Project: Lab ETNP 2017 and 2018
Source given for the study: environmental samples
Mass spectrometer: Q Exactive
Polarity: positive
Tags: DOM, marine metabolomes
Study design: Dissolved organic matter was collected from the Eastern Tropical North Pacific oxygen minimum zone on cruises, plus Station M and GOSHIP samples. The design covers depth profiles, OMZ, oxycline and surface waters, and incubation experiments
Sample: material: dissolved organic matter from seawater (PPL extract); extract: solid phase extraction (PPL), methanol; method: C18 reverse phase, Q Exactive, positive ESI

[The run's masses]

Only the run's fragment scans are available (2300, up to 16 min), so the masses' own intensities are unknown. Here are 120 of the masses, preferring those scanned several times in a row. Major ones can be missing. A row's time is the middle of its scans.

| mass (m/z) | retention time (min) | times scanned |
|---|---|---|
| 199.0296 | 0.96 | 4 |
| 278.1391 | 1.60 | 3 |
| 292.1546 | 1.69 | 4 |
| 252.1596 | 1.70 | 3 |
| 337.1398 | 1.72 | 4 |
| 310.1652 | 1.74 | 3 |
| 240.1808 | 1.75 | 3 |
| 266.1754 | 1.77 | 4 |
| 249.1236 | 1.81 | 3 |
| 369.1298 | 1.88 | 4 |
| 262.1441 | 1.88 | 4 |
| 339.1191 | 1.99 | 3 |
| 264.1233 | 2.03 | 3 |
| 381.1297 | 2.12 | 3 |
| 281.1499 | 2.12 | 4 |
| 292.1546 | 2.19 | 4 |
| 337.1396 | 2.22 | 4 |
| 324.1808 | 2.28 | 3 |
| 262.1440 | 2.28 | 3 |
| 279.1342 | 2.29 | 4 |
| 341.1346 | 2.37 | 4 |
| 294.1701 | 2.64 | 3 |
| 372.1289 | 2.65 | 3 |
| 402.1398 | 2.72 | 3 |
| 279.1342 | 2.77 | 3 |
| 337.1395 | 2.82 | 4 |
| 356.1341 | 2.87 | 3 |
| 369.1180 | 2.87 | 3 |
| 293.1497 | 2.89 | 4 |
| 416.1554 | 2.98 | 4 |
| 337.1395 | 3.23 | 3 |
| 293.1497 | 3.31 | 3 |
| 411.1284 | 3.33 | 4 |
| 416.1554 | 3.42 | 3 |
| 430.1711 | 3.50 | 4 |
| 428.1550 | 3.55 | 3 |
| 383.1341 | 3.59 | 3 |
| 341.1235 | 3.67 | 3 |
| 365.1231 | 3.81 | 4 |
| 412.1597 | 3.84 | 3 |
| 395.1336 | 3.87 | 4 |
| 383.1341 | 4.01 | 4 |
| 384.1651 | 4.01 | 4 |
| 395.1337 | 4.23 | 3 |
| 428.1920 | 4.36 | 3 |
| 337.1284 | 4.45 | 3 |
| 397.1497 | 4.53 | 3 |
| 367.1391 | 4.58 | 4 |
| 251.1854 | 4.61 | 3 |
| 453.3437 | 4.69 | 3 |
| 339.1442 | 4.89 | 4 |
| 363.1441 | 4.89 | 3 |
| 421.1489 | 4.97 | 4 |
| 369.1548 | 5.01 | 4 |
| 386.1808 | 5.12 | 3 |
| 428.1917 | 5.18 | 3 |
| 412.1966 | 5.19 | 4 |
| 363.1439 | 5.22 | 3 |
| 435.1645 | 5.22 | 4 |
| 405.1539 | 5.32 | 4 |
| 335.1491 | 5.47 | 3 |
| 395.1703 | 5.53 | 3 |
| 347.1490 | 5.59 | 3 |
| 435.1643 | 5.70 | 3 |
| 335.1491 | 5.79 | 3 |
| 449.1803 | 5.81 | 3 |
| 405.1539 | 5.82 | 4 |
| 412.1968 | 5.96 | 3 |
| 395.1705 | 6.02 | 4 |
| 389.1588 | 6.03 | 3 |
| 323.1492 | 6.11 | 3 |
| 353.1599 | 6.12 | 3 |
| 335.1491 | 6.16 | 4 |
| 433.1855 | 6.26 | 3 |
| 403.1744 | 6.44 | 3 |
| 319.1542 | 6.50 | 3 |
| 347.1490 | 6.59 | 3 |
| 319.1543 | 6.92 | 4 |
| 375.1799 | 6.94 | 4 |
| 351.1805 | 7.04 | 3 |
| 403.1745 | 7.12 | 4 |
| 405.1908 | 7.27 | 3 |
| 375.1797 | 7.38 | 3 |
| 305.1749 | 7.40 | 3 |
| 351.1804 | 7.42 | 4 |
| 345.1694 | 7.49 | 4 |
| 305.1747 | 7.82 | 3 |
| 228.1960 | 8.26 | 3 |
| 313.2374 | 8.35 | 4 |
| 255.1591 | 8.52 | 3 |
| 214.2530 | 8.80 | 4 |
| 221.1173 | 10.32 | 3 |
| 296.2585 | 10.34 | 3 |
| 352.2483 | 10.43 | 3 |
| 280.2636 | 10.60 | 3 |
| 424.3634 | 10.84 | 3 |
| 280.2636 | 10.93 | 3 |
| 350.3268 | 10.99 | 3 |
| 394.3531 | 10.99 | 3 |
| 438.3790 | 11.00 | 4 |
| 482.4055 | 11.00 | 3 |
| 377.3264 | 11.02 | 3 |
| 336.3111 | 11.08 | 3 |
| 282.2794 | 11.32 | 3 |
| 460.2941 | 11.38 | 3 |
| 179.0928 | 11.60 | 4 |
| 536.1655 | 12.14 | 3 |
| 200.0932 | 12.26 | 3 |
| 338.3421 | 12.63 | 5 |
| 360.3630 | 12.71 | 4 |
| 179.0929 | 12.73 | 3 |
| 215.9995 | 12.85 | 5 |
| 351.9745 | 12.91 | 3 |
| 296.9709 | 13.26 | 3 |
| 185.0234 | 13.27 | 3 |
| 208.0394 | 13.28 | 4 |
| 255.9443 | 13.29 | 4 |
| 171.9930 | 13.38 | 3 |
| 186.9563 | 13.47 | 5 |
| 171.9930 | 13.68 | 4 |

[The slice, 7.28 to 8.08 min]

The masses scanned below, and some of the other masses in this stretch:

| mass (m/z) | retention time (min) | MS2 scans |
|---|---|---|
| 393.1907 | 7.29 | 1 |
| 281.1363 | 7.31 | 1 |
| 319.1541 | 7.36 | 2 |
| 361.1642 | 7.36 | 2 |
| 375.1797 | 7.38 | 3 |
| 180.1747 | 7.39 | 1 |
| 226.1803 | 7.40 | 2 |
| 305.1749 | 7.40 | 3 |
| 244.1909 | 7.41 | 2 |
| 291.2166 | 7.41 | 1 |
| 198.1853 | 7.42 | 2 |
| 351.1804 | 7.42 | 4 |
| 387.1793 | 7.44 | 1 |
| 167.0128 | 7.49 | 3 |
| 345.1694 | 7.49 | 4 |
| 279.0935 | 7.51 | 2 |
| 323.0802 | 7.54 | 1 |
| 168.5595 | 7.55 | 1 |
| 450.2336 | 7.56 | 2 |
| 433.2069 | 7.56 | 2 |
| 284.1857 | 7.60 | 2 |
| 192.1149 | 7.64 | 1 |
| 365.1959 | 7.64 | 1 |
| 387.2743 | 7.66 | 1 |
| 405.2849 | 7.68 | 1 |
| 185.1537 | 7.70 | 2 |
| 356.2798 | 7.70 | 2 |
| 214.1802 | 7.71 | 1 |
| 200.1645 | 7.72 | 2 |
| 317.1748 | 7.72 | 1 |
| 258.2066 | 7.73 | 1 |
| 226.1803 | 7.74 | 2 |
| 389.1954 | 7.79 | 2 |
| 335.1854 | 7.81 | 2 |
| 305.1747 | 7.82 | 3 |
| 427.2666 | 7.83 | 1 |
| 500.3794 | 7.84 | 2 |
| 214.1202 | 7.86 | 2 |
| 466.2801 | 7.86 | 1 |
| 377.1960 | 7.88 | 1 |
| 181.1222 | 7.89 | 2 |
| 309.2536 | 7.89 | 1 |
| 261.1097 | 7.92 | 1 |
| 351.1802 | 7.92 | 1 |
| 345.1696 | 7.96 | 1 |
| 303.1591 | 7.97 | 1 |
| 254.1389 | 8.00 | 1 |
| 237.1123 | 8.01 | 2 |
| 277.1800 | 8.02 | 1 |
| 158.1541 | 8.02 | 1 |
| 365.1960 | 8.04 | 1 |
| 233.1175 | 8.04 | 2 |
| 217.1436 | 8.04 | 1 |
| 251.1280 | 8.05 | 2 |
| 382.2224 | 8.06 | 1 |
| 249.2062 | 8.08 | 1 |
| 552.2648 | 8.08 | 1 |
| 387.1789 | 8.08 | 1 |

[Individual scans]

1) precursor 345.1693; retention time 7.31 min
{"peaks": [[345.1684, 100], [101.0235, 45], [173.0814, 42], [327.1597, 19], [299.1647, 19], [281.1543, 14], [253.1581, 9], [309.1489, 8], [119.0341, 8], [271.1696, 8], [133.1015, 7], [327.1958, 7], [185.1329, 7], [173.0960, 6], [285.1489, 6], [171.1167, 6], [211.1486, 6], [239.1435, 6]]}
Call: Composition C20H25O5+; not identified further.
Fragment ions: 101.0235 C4H5O3+; 119.0341 C4H7O4+; 133.1015 C10H13+; 171.1167 C13H15+; 173.0814 C8H13O4+; 173.0960 C12H13O+; 185.1329 C14H17+; 211.1486 C16H19+; 239.1435 C17H19O+; 253.1581 C18H21O+ (loss of C2H4O4); 271.1696 C18H23O2+ (loss of C2H2O3); 281.1543 C19H21O2+ (loss of CH2O2 + H2O); 285.1489 C18H21O3+ (loss of C2H4O2); 299.1647 C19H23O3+ (loss of CH2O2); 309.1489 C20H21O3+ (loss of 2 H2O); 327.1597 C20H23O4+ (loss of H2O); 345.1684 C20H25O5+ precursor

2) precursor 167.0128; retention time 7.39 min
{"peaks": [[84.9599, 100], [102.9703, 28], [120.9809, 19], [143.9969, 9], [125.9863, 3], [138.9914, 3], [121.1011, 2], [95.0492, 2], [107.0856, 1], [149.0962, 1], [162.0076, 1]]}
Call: Likely inorganic or metal-containing ion.

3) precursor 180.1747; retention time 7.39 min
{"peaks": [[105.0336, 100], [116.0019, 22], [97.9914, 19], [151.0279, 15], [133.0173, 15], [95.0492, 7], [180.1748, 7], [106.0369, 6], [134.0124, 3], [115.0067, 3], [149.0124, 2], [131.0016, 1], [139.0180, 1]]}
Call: Composition C12H22N+; not identified further. A better scan would help confirm this. Some main peaks are unassigned, so the spectrum may be mixed.

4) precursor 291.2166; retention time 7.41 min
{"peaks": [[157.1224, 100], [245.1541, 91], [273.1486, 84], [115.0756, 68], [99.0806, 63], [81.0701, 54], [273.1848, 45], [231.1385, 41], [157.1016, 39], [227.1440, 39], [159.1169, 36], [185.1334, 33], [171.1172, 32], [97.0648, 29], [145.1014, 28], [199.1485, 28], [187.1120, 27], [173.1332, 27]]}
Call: Ion C15H31O5+, likely [M+H]+ of C15H30O5; structure open. A better scan would help confirm this.
Fragment ions: 81.0701 C6H9+; 97.0648 C6H9O+; 99.0806 C6H11O+; 115.0756 C6H11O2+; 145.1014 C11H13+; 157.1016 C12H13+; 157.1224 C9H17O2+; 159.1169 C12H15+; 173.1332 C13H17+

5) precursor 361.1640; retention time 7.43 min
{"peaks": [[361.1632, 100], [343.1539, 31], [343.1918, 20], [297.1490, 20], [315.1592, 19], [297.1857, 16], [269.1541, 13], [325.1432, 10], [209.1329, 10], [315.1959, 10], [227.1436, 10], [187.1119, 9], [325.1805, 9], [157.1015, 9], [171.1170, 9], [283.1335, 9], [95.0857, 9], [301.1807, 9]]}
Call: Ion C20H25O6+, likely [M+H]+ of C20H24O6; structure open.
Fragment ions: 95.0857 C7H11+; 157.1015 C12H13+; 171.1170 C13H15+; 187.1119 C13H15O+; 209.1329 C16H17+; 227.1436 C16H19O+; 269.1541 C18H21O2+ (loss of C2H4O4); 283.1335 C18H19O3+ (loss of C2H6O3); 297.1490 C19H21O3+ (loss of CH2O2 + H2O); 315.1592 C19H23O4+ (loss of CH2O2); 325.1432 C20H21O4+ (loss of 2 H2O); 343.1539 C20H23O5+ (loss of H2O); 361.1632 C20H25O6+ precursor

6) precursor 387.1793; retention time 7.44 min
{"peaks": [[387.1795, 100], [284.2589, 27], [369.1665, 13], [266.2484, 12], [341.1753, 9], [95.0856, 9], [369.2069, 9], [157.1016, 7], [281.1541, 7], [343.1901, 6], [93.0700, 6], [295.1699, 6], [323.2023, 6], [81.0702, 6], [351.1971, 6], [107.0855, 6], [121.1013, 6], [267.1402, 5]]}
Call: Best ion formula, uncertain: C22H27O6+. A better scan would help confirm this.
Fragment ions: 81.0702 C6H9+; 93.0700 C7H9+; 95.0856 C7H11+; 107.0855 C8H11+; 121.1013 C9H13+; 157.1016 C12H13+; 281.1541 C19H21O2+; 295.1699 C20H23O2+ (loss of C2H4O4); 341.1753 C21H25O4+ (loss of CH2O2); 343.1901 C21H27O4+ (loss of CO2); 387.1795 C22H27O6+ precursor

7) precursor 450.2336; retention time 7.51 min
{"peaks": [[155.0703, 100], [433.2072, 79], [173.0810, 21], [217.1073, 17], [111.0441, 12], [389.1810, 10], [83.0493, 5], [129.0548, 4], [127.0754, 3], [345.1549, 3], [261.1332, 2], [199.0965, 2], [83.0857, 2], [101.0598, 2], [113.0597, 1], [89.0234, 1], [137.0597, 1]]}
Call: [M+NH4]+ of C20H32O10; best candidate, uncertain: 1,4,7,14,17,20-hexaoxacyclohexacosane-8,13,21,26-tetrone, O=C1CCCCC(=O)OCCOCCOC(=O)CCCCC(=O)OCCOCCO1. Likely class: Carboxylic acids and derivatives.
Fragment ions: 83.0493 C5H7O+; 111.0441 C6H7O2+; 155.0703 C8H11O3+; 173.0810 C8H13O4+; 217.1073 C10H17O5+; 389.1810 C18H29O9+ (loss of C2H7NO); 433.2072 C20H33O10+ (loss of NH3)
Chance of each structure for C20H32O10 [M+NH4]+: 1,4,7,14,17,20-hexaoxacyclohexacosane-8,13,21,26-tetrone, O=C1CCCCC(=O)OCCOCCOC(=O)CCCCC(=O)OCCOCCO1 60%; not listed 40%

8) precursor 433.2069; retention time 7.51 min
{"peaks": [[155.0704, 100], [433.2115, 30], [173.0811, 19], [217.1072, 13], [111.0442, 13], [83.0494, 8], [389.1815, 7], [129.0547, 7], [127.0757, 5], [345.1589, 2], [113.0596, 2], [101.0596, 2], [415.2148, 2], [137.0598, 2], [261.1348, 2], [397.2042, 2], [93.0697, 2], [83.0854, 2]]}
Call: Elutes with scan 7, and together they fit one molecule, C20H32O10, as [M+NH4]+ there and [M+H]+ here. So this ion is probably C20H33O10+.
Fragment ions: 83.0494 C5H7O+; 111.0442 C6H7O2+; 127.0757 C7H11O2+; 129.0547 C6H9O3+; 155.0704 C8H11O3+; 173.0811 C8H13O4+; 217.1072 C10H17O5+; 389.1815 C18H29O9+ (loss of C2H4O); 433.2115 C20H33O10+ precursor

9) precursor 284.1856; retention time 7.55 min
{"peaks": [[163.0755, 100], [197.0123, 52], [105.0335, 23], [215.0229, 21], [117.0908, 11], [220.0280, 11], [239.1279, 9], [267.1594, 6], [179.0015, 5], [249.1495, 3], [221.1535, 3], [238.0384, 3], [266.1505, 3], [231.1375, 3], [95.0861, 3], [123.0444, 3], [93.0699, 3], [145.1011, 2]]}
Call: Ion C15H26NO4+, likely [M+NH4]+ of C15H22O4; structure open. Some main peaks are unassigned, so the spectrum may be mixed.

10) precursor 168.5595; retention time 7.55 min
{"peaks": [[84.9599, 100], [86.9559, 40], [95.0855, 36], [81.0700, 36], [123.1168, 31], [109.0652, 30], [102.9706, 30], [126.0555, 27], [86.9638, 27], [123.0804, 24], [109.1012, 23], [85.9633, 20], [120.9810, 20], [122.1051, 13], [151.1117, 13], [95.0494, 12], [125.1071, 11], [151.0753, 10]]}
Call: Likely inorganic or metal-containing ion. A better scan would help confirm this.

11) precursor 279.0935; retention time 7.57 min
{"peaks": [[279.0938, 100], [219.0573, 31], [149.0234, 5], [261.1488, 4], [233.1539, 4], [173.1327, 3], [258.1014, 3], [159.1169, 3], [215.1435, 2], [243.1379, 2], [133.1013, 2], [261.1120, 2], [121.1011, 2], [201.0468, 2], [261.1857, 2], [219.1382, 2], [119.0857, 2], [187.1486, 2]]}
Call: Composition C18H16OP+; not identified further.

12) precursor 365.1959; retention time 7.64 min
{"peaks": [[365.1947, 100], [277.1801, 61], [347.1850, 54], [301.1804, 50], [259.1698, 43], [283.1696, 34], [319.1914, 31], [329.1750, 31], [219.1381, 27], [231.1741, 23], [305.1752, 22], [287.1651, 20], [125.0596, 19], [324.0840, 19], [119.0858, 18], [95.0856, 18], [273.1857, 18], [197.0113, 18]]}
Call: Ion C20H29O6+, likely [M+H]+ of C20H28O6; structure open.
Fragment ions: 95.0856 C7H11+; 119.0858 C9H11+; 125.0596 C7H9O2+; 219.1381 C14H19O2+; 231.1741 C16H23O+; 259.1698 C17H23O2+; 273.1857 C18H25O2+ (loss of C2H4O4); 277.1801 C17H25O3+ (loss of C3H4O3); 283.1696 C19H23O2+; 287.1651 C18H23O3+ (loss of C2H6O3); 301.1804 C19H25O3+ (loss of CH2O2 + H2O); 305.1752 C18H25O4+ (loss of C2H4O2); 319.1914 C19H27O4+ (loss of CH2O2); 329.1750 C20H25O4+ (loss of 2 H2O); 347.1850 C20H27O5+ (loss of H2O); 365.1947 C20H29O6+ precursor

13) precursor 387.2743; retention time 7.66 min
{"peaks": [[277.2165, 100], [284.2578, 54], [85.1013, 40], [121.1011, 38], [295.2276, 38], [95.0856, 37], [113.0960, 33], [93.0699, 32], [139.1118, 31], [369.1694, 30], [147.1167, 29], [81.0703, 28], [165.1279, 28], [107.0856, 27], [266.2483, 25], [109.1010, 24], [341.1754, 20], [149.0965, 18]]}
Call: Composition C21H39O6+; not identified further. Another ion of the same compound would help confirm this.
Fragment ions: 81.0703 C6H9+; 85.1013 C6H13+; 93.0699 C7H9+; 95.0856 C7H11+; 107.0856 C8H11+; 109.1010 C8H13+; 113.0960 C7H13O+; 121.1011 C9H13+; 139.1118 C9H15O+; 147.1167 C11H15+; 149.0965 C10H13O+; 165.1279 C11H17O+; 277.2165 C18H29O2+; 295.2276 C18H31O3+ (loss of C3H8O3)

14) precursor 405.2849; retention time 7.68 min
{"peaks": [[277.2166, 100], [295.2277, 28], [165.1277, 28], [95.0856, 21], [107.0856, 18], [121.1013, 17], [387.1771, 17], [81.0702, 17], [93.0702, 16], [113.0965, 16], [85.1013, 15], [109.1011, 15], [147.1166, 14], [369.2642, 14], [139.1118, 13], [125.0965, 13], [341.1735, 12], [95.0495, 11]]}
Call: Tentatively the lipid MG 18:1;O3 (C21H40O7, [M+H]+).
Fragment ions: 81.0702 C6H9+; 85.1013 C6H13+; 93.0702 C7H9+; 95.0495 C6H7O+; 95.0856 C7H11+; 107.0856 C8H11+; 109.1011 C8H13+; 113.0965 C7H13O+; 121.1013 C9H13+; 125.0965 C8H13O+; 139.1118 C9H15O+; 147.1166 C11H15+; 165.1277 C11H17O+; 277.2166 C18H29O2+; 295.2277 C18H31O3+; 369.2642 C21H37O5+ (loss of 2 H2O)

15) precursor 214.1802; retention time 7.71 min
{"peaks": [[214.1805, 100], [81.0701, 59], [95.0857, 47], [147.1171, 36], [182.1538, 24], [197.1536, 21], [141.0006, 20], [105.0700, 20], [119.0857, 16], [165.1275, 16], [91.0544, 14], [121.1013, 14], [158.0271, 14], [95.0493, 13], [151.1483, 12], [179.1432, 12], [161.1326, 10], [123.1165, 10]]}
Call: Composition C12H24NO2+; not identified further.
Fragment ions: 81.0701 C6H9+; 91.0544 C7H7+; 95.0493 C6H7O+; 95.0857 C7H11+; 105.0700 C8H9+; 119.0857 C9H11+; 121.1013 C9H13+; 123.1165 C9H15+ (loss of C3H9NO2); 147.1171 C11H15+; 151.1483 C11H19+ (loss of CH5NO2); 161.1326 C12H17+ (loss of 2 H2O + NH3); 165.1275 C11H17O+; 179.1432 C12H19O+ (loss of H2O + NH3); 182.1538 C11H20NO+ (loss of CH4O); 197.1536 C12H21O2+ (loss of NH3); 214.1805 C12H24NO2+ precursor

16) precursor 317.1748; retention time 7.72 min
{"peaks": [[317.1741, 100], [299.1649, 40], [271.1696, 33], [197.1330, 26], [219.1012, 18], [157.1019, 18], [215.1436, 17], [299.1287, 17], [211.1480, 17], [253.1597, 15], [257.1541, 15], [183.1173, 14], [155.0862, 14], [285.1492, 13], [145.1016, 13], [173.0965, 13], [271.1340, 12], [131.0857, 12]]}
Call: Composition C19H25O4+; not identified further.
Fragment ions: 131.0857 C10H11+; 145.1016 C11H13+; 155.0862 C12H11+; 157.1019 C12H13+; 173.0965 C12H13O+; 183.1173 C14H15+; 197.1330 C15H17+; 211.1480 C16H19+; 215.1436 C15H19O+; 219.1012 C13H15O3+ (loss of C6H10O); 253.1597 C18H21O+ (loss of CH2O2 + H2O); 257.1541 C17H21O2+ (loss of C2H4O2); 271.1340 C17H19O3+ (loss of C2H6O); 271.1696 C18H23O2+ (loss of CH2O2); 285.1492 C18H21O3+ (loss of CH4O); 299.1649 C19H23O3+ (loss of H2O); 317.1741 C19H25O4+ precursor

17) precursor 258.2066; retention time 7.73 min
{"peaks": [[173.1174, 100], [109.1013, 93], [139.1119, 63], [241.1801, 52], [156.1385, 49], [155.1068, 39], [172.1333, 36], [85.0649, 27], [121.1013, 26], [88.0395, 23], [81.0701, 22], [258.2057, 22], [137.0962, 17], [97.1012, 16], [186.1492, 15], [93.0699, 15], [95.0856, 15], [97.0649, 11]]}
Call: Composition C14H28NO3+; not identified further.
Fragment ions: 81.0701 C6H9+; 85.0649 C5H9O+; 93.0699 C7H9+; 95.0856 C7H11+; 97.0649 C6H9O+; 97.1012 C7H13+; 109.1013 C8H13+; 121.1013 C9H13+; 137.0962 C9H13O+; 139.1119 C9H15O+; 155.1068 C9H15O2+; 156.1385 C9H18NO+; 172.1333 C9H18NO2+ (loss of C5H10O); 173.1174 C9H17O3+ (loss of C5H11N); 186.1492 C10H20NO2+ (loss of C4H8O); 241.1801 C14H25O3+ (loss of NH3); 258.2057 C14H28NO3+ precursor

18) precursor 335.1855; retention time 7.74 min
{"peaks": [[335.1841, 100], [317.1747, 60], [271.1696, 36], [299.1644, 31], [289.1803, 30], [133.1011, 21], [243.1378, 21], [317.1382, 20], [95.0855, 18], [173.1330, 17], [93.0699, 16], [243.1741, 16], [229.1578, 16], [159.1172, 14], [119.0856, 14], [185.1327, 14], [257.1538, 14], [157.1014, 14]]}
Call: Composition C19H27O5+; not identified further.
Fragment ions: 93.0699 C7H9+; 95.0855 C7H11+; 119.0856 C9H11+; 133.1011 C10H13+; 157.1014 C12H13+; 159.1172 C12H15+; 173.1330 C13H17+; 185.1327 C14H17+; 243.1378 C16H19O2+ (loss of C3H8O3); 243.1741 C17H23O+ (loss of C2H4O4); 257.1538 C17H21O2+ (loss of C2H6O3); 271.1696 C18H23O2+ (loss of CH2O2 + H2O); 289.1803 C18H25O3+ (loss of CH2O2); 299.1644 C19H23O3+ (loss of 2 H2O); 317.1747 C19H25O4+ (loss of H2O); 335.1841 C19H27O5+ precursor

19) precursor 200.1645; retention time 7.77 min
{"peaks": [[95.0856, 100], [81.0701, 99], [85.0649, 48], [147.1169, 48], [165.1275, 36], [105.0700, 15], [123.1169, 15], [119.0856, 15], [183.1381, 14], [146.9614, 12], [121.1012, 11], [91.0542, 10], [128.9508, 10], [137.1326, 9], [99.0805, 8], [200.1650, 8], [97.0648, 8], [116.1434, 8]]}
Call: Composition C11H22NO2+; not identified further.
Fragment ions: 81.0701 C6H9+; 85.0649 C5H9O+; 91.0542 C7H7+; 95.0856 C7H11+; 97.0648 C6H9O+; 99.0805 C6H11O+; 105.0700 C8H9+; 116.1434 C7H18N+ (loss of C4H4O2); 119.0856 C9H11+; 121.1012 C9H13+; 123.1169 C9H15+ (loss of C2H7NO2); 137.1326 C10H17+ (loss of CH5NO2); 147.1169 C11H15+ (loss of 2 H2O + NH3); 165.1275 C11H17O+ (loss of H2O + NH3); 183.1381 C11H19O2+ (loss of NH3); 200.1650 C11H22NO2+ precursor

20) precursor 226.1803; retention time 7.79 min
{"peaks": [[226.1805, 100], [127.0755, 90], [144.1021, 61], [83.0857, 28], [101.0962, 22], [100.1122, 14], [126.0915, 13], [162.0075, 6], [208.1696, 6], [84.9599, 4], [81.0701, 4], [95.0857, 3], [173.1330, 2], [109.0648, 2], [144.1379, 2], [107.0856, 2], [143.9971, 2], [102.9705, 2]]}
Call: Composition C13H24NO2+; not identified further.
Fragment ions: 81.0701 C6H9+; 83.0857 C6H11+; 100.1122 C6H14N+; 101.0962 C6H13O+; 126.0915 C7H12NO+; 127.0755 C7H11O2+ (loss of C6H13N); 144.1021 C7H14NO2+ (loss of C6H10); 208.1696 C13H22NO+ (loss of H2O); 226.1805 C13H24NO2+ precursor

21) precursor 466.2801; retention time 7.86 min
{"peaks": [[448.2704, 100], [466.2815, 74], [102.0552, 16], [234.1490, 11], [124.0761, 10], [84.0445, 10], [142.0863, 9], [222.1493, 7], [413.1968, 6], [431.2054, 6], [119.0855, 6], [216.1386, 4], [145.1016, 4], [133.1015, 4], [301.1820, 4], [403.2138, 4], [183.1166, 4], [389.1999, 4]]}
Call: Composition C25H40NO7+; not identified further.
Fragment ions: 84.0445 C4H6NO+; 102.0552 C4H8NO2+; 119.0855 C9H11+; 124.0761 C7H10NO+; 133.1015 C10H13+; 142.0863 C7H12NO2+; 145.1016 C11H13+; 216.1386 C14H18NO+; 222.1493 C13H20NO2+; 234.1490 C14H20NO2+; 448.2704 C25H38NO6+ (loss of H2O); 466.2815 C25H40NO7+ precursor

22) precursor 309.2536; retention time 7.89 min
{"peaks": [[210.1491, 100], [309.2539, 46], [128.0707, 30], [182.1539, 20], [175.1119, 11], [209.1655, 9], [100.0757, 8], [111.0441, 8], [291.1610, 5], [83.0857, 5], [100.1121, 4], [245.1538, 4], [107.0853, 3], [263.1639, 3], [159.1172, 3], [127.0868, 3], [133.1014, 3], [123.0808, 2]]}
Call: Ion C18H33N2O2+, likely [M+H]+ of C18H32N2O2; structure open.
Fragment ions: 83.0857 C6H11+; 100.0757 C5H10NO+; 100.1121 C6H14N+; 111.0441 C6H7O2+; 128.0707 C6H10NO2+; 182.1539 C11H20NO+; 209.1655 C12H21N2O+; 210.1491 C12H20NO2+ (loss of C6H13N); 309.2539 C18H33N2O2+ precursor
Chance of each structure for C18H32N2O2 [M+H]+: N,N'-dicyclohexylhexanediamide, O=C(CCCCC(=O)NC1CCCCC1)NC1CCCCC1 48%; N,N'-bis[(E)-hex-1-enyl]hexanediamide, CCCCC=CNC(=O)CCCCC(=O)NC=CCCCC 3%; not listed 49%

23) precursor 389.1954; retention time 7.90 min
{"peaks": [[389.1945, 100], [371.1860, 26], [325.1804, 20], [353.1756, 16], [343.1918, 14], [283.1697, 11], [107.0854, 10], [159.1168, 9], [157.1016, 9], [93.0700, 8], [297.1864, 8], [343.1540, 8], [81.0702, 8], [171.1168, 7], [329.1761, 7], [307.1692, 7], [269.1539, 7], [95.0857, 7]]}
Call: Composition C22H29O6+; not identified further.
Fragment ions: 81.0702 C6H9+; 93.0700 C7H9+; 95.0857 C7H11+; 107.0854 C8H11+; 157.1016 C12H13+; 159.1168 C12H15+; 171.1168 C13H15+; 269.1539 C18H21O2+; 283.1697 C19H23O2+; 307.1692 C21H23O2+; 325.1804 C21H25O3+ (loss of CH2O2 + H2O); 329.1761 C20H25O4+ (loss of C2H4O2); 343.1540 C20H23O5+ (loss of C2H6O); 343.1918 C21H27O4+ (loss of CH2O2); 353.1756 C22H25O4+ (loss of 2 H2O); 371.1860 C22H27O5+ (loss of H2O); 389.1945 C22H29O6+ precursor

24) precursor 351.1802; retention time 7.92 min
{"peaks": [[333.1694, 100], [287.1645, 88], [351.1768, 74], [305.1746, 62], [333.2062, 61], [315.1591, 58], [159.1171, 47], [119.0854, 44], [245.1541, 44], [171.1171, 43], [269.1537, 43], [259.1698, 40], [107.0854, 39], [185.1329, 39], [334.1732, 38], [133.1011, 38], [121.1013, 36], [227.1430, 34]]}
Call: Ion C19H27O6+, likely [M+H]+ of C19H26O6; structure open.
Fragment ions: 107.0854 C8H11+; 119.0854 C9H11+; 121.1013 C9H13+; 133.1011 C10H13+; 159.1171 C12H15+; 171.1171 C13H15+; 185.1329 C14H17+; 227.1430 C16H19O+; 245.1541 C16H21O2+; 259.1698 C17H23O2+ (loss of C2H4O4); 269.1537 C18H21O2+; 287.1645 C18H23O3+ (loss of CH2O2 + H2O); 305.1746 C18H25O4+ (loss of CH2O2); 315.1591 C19H23O4+ (loss of 2 H2O); 333.1694 C19H25O5+ (loss of H2O); 351.1768 C19H27O6+ precursor

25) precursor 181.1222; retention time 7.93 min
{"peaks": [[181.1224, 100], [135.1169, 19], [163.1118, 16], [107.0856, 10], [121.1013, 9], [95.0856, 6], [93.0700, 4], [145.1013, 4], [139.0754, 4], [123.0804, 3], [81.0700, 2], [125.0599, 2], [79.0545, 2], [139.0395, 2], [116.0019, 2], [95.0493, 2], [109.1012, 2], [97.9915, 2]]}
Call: Neutral formula C11H16O2 ([M+H]+); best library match Dihydroactinidiolide, SMILES CC1(C)CCCC2(C)OC(=O)C=C12. Belongs to Benzofurans.
Fragment ions: 79.0545 C6H7+; 81.0700 C6H9+; 93.0700 C7H9+ (loss of C4H8O2); 95.0856 C7H11+ (loss of C4H6O2); 107.0856 C8H11+ (loss of C3H6O2); 109.1012 C8H13+ (loss of C3H4O2); 121.1013 C9H13+ (loss of C2H4O2); 123.0804 C8H11O+ (loss of C3H6O); 125.0599 C7H9O2+ (loss of C4H8); 135.1169 C10H15+ (loss of CH2O2); 139.0754 C8H11O2+ (loss of C3H6); 145.1013 C11H13+ (loss of 2 H2O); 163.1118 C11H15O+ (loss of H2O); 181.1224 C11H17O2+ precursor

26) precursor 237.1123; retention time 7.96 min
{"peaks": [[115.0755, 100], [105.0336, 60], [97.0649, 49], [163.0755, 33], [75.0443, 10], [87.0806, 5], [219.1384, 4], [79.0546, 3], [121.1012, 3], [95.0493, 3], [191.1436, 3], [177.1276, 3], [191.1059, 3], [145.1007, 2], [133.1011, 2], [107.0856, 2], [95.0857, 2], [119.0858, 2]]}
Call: Ion C13H17O4+, likely [M+H]+ of C13H16O4; structure open. Likely class: Benzene and substituted derivatives.
Fragment ions: 75.0443 C3H7O2+; 87.0806 C5H11O+; 97.0649 C6H9O+; 105.0336 C7H5O+; 115.0755 C6H11O2+; 163.0755 C10H11O2+ (loss of C3H6O2)

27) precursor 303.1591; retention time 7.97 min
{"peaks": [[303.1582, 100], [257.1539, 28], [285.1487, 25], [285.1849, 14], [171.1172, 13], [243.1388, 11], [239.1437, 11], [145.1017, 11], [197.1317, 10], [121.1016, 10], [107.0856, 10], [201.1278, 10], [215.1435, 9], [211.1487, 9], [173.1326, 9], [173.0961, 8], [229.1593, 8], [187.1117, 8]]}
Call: Composition C18H23O4+; not identified further.
Fragment ions: 107.0856 C8H11+; 121.1016 C9H13+; 145.1017 C11H13+; 171.1172 C13H15+; 173.0961 C12H13O+; 173.1326 C13H17+; 187.1117 C13H15O+; 197.1317 C15H17+; 201.1278 C14H17O+; 211.1487 C16H19+ (loss of C2H4O4); 215.1435 C15H19O+ (loss of C3H4O3); 229.1593 C16H21O+ (loss of C2H2O3); 239.1437 C17H19O+ (loss of CH2O2 + H2O); 243.1388 C16H19O2+ (loss of C2H4O2); 257.1539 C17H21O2+ (loss of CH2O2); 285.1487 C18H21O3+ (loss of H2O); 303.1582 C18H23O4+ precursor

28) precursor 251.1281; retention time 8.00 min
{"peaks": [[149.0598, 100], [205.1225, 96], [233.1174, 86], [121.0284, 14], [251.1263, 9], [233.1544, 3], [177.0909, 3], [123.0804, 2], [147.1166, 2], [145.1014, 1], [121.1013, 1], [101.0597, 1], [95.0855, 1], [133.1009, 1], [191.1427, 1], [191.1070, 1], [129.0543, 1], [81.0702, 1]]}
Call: Ion C14H19O4+, likely [M+H]+ of C14H18O4; structure open. Likely class: Organooxygen compounds.
Fragment ions: 121.0284 C7H5O2+; 149.0598 C9H9O2+; 205.1225 C13H17O2+ (loss of CH2O2); 233.1174 C14H17O3+ (loss of H2O); 251.1263 C14H19O4+ precursor
Chance of each structure for C14H18O4 [M+H]+: 5-(4-ethoxyphenyl)-3-methyl-5-oxopentanoic acid, CCOc1ccc(C(=O)CC(C)CC(=O)O)cc1 22%; 6-(4-ethoxyphenyl)-6-oxohexanoic acid, CCOc1ccc(C(=O)CCCCC(=O)O)cc1 17%; not listed 61%

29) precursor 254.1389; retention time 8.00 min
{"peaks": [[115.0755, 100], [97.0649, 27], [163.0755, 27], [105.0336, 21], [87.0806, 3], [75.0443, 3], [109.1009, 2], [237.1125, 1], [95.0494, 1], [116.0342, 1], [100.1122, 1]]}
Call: Comes out with scan 26, and the two masses fit one molecule, C13H16O4, as [M+H]+ there and [M+NH4]+ here. So this ion is probably C13H20NO4+.
Fragment ions: 97.0649 C6H9O+; 105.0336 C7H5O+; 115.0755 C6H11O2+; 163.0755 C10H11O2+ (loss of C3H9NO2)

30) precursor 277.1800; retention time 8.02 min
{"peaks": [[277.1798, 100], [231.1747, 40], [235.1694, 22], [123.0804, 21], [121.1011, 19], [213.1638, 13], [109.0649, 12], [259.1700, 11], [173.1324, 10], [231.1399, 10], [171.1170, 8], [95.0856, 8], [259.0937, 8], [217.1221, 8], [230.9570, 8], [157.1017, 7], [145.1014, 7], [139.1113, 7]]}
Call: Composition C17H25O3+; not identified further.
Fragment ions: 95.0856 C7H11+; 109.0649 C7H9O+; 121.1011 C9H13+; 123.0804 C8H11O+; 139.1113 C9H15O+; 145.1014 C11H13+; 157.1017 C12H13+; 171.1170 C13H15+; 173.1324 C13H17+; 213.1638 C16H21+ (loss of CH2O2 + H2O); 217.1221 C14H17O2+ (loss of C3H8O); 231.1747 C16H23O+ (loss of CH2O2); 235.1694 C15H23O2+ (loss of C2H2O); 259.1700 C17H23O2+ (loss of H2O); 277.1798 C17H25O3+ precursor

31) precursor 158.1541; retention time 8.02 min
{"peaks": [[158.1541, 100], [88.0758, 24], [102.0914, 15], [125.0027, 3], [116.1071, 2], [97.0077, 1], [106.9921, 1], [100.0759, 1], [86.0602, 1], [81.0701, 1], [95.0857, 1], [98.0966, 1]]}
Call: Ion C9H20NO+, likely [M+H]+ of C9H19NO; structure open.
Fragment ions: 88.0758 C4H10NO+ (loss of C5H10); 100.0759 C5H10NO+ (loss of C4H10); 102.0914 C5H12NO+ (loss of C4H8); 116.1071 C6H14NO+ (loss of C3H6); 158.1541 C9H20NO+ precursor

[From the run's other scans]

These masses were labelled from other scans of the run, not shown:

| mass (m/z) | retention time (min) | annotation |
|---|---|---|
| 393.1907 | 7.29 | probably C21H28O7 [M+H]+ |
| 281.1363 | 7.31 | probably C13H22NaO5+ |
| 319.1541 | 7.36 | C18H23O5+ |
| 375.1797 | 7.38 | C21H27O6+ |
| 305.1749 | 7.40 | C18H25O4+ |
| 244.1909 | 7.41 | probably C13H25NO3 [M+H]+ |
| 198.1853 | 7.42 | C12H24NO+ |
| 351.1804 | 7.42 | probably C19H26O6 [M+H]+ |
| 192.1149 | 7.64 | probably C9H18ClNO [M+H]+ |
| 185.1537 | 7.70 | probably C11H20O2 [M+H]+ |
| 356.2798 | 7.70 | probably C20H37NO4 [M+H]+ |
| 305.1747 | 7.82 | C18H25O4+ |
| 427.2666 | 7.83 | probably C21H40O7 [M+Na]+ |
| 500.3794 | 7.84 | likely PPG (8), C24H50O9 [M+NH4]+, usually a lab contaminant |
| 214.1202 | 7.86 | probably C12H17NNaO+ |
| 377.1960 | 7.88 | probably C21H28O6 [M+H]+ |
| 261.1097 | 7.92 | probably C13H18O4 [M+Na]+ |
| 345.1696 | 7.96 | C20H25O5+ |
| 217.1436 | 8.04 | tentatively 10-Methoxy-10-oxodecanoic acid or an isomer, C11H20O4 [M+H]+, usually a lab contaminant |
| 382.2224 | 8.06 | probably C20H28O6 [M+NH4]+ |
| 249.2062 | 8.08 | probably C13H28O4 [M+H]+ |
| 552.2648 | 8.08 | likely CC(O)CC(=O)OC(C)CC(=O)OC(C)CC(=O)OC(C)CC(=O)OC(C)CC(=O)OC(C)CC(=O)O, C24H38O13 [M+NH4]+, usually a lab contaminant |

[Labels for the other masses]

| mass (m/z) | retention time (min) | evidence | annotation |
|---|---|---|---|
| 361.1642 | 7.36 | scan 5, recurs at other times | probably C20H24O6 [M+H]+ (perhaps background, or a peak's tail) |
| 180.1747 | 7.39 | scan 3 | probably C12H22N+ (the spectrum may be mixed) |
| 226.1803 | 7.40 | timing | probably [M+H-H2O]+ of the molecule that gives 244.1909 (C13H25NO3) |
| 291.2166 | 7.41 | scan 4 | probably C15H30O5 [M+H]+ |
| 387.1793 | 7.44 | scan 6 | tentatively C22H27O6+ |
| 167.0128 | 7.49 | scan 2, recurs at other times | probably an inorganic or metal-containing ion (perhaps background, or a peak's tail) |
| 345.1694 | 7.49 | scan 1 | C20H25O5+ |
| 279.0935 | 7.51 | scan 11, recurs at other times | probably C18H16OP+ (perhaps background, or a peak's tail) |
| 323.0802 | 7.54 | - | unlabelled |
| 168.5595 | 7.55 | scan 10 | probably an inorganic or metal-containing ion |
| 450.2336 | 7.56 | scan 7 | tentatively 1,4,7,14,17,20-hexaoxacyclohexacosane-8,13,21,26-tetrone, C20H32O10 [M+NH4]+, usually a lab contaminant |
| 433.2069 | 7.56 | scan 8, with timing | probably [M+H]+ of the molecule that gives 450.2336 (C20H32O10), usually a lab contaminant |
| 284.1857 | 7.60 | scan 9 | probably C15H22O4 [M+NH4]+ (the spectrum may be mixed) |
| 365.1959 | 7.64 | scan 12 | probably C20H28O6 [M+H]+ |
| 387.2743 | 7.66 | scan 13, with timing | probably [M+H-H2O]+ of the molecule that gives 405.2849 (tentatively MG 18:1;O3) |
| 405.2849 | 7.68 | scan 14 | tentatively MG 18:1;O3, C21H40O7 [M+H]+ |
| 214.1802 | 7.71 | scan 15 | C12H24NO2+ |
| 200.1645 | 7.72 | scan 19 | C11H22NO2+ |
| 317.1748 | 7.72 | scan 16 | C19H25O4+ |
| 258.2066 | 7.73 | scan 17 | C14H28NO3+ |
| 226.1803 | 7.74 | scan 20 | C13H24NO2+ |
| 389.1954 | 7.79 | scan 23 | C22H29O6+ |
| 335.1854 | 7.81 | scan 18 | C19H27O5+ |
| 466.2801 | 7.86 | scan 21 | C25H40NO7+ |
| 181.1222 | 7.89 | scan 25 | putatively Dihydroactinidiolide, C11H16O2 [M+H]+ |
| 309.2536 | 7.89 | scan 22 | probably C18H32N2O2 [M+H]+ |
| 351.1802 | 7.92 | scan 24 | probably C19H26O6 [M+H]+ |
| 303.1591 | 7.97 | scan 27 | C18H23O4+ |
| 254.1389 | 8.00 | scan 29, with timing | probably [M+NH4]+ of the molecule that gives 237.1123 (C13H16O4) |
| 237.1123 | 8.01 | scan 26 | probably C13H16O4 [M+H]+ |
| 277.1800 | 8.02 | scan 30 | C17H25O3+ |
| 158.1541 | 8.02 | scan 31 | probably C9H19NO [M+H]+ |
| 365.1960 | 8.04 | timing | probably [M+H]+ of the molecule that gives 382.2224 (C20H28O6) |
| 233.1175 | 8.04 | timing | probably [M+H-H2O]+ of the molecule that gives 251.1280 (C14H18O4) |
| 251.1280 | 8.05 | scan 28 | probably C14H18O4 [M+H]+ |
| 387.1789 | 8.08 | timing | probably [M+Na]+ of the molecule that gives 382.2224 (C20H28O6) |

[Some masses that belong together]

- At 7.41 min, 2 masses probably come from one molecule, C13H25NO3: 244.1909 [M+H]+ and 226.1803 [M+H-H2O]+.
- At 7.56 min, 2 masses probably come from one molecule, tentatively 1,4,7,14,17,20-hexaoxacyclohexacosane-8,13,21,26-tetrone (C20H32O10), usually a lab contaminant: 450.2336 [M+NH4]+ and 433.2069 [M+H]+.
- At 7.68 min, 2 masses probably come from one molecule, tentatively MG 18:1;O3 (C21H40O7): 405.2849 [M+H]+ and 387.2743 [M+H-H2O]+.
- At 8.01 min, 2 masses probably come from one molecule, C13H16O4: 237.1123 [M+H]+ and 254.1389 [M+NH4]+.
- At 8.05 min, 2 masses probably come from one molecule, C14H18O4: 251.1280 [M+H]+ and 233.1175 [M+H-H2O]+.
- At 8.06 min, 3 masses probably come from one molecule, C20H28O6: 382.2224 [M+NH4]+, 365.1960 [M+H]+ and 387.1789 [M+Na]+.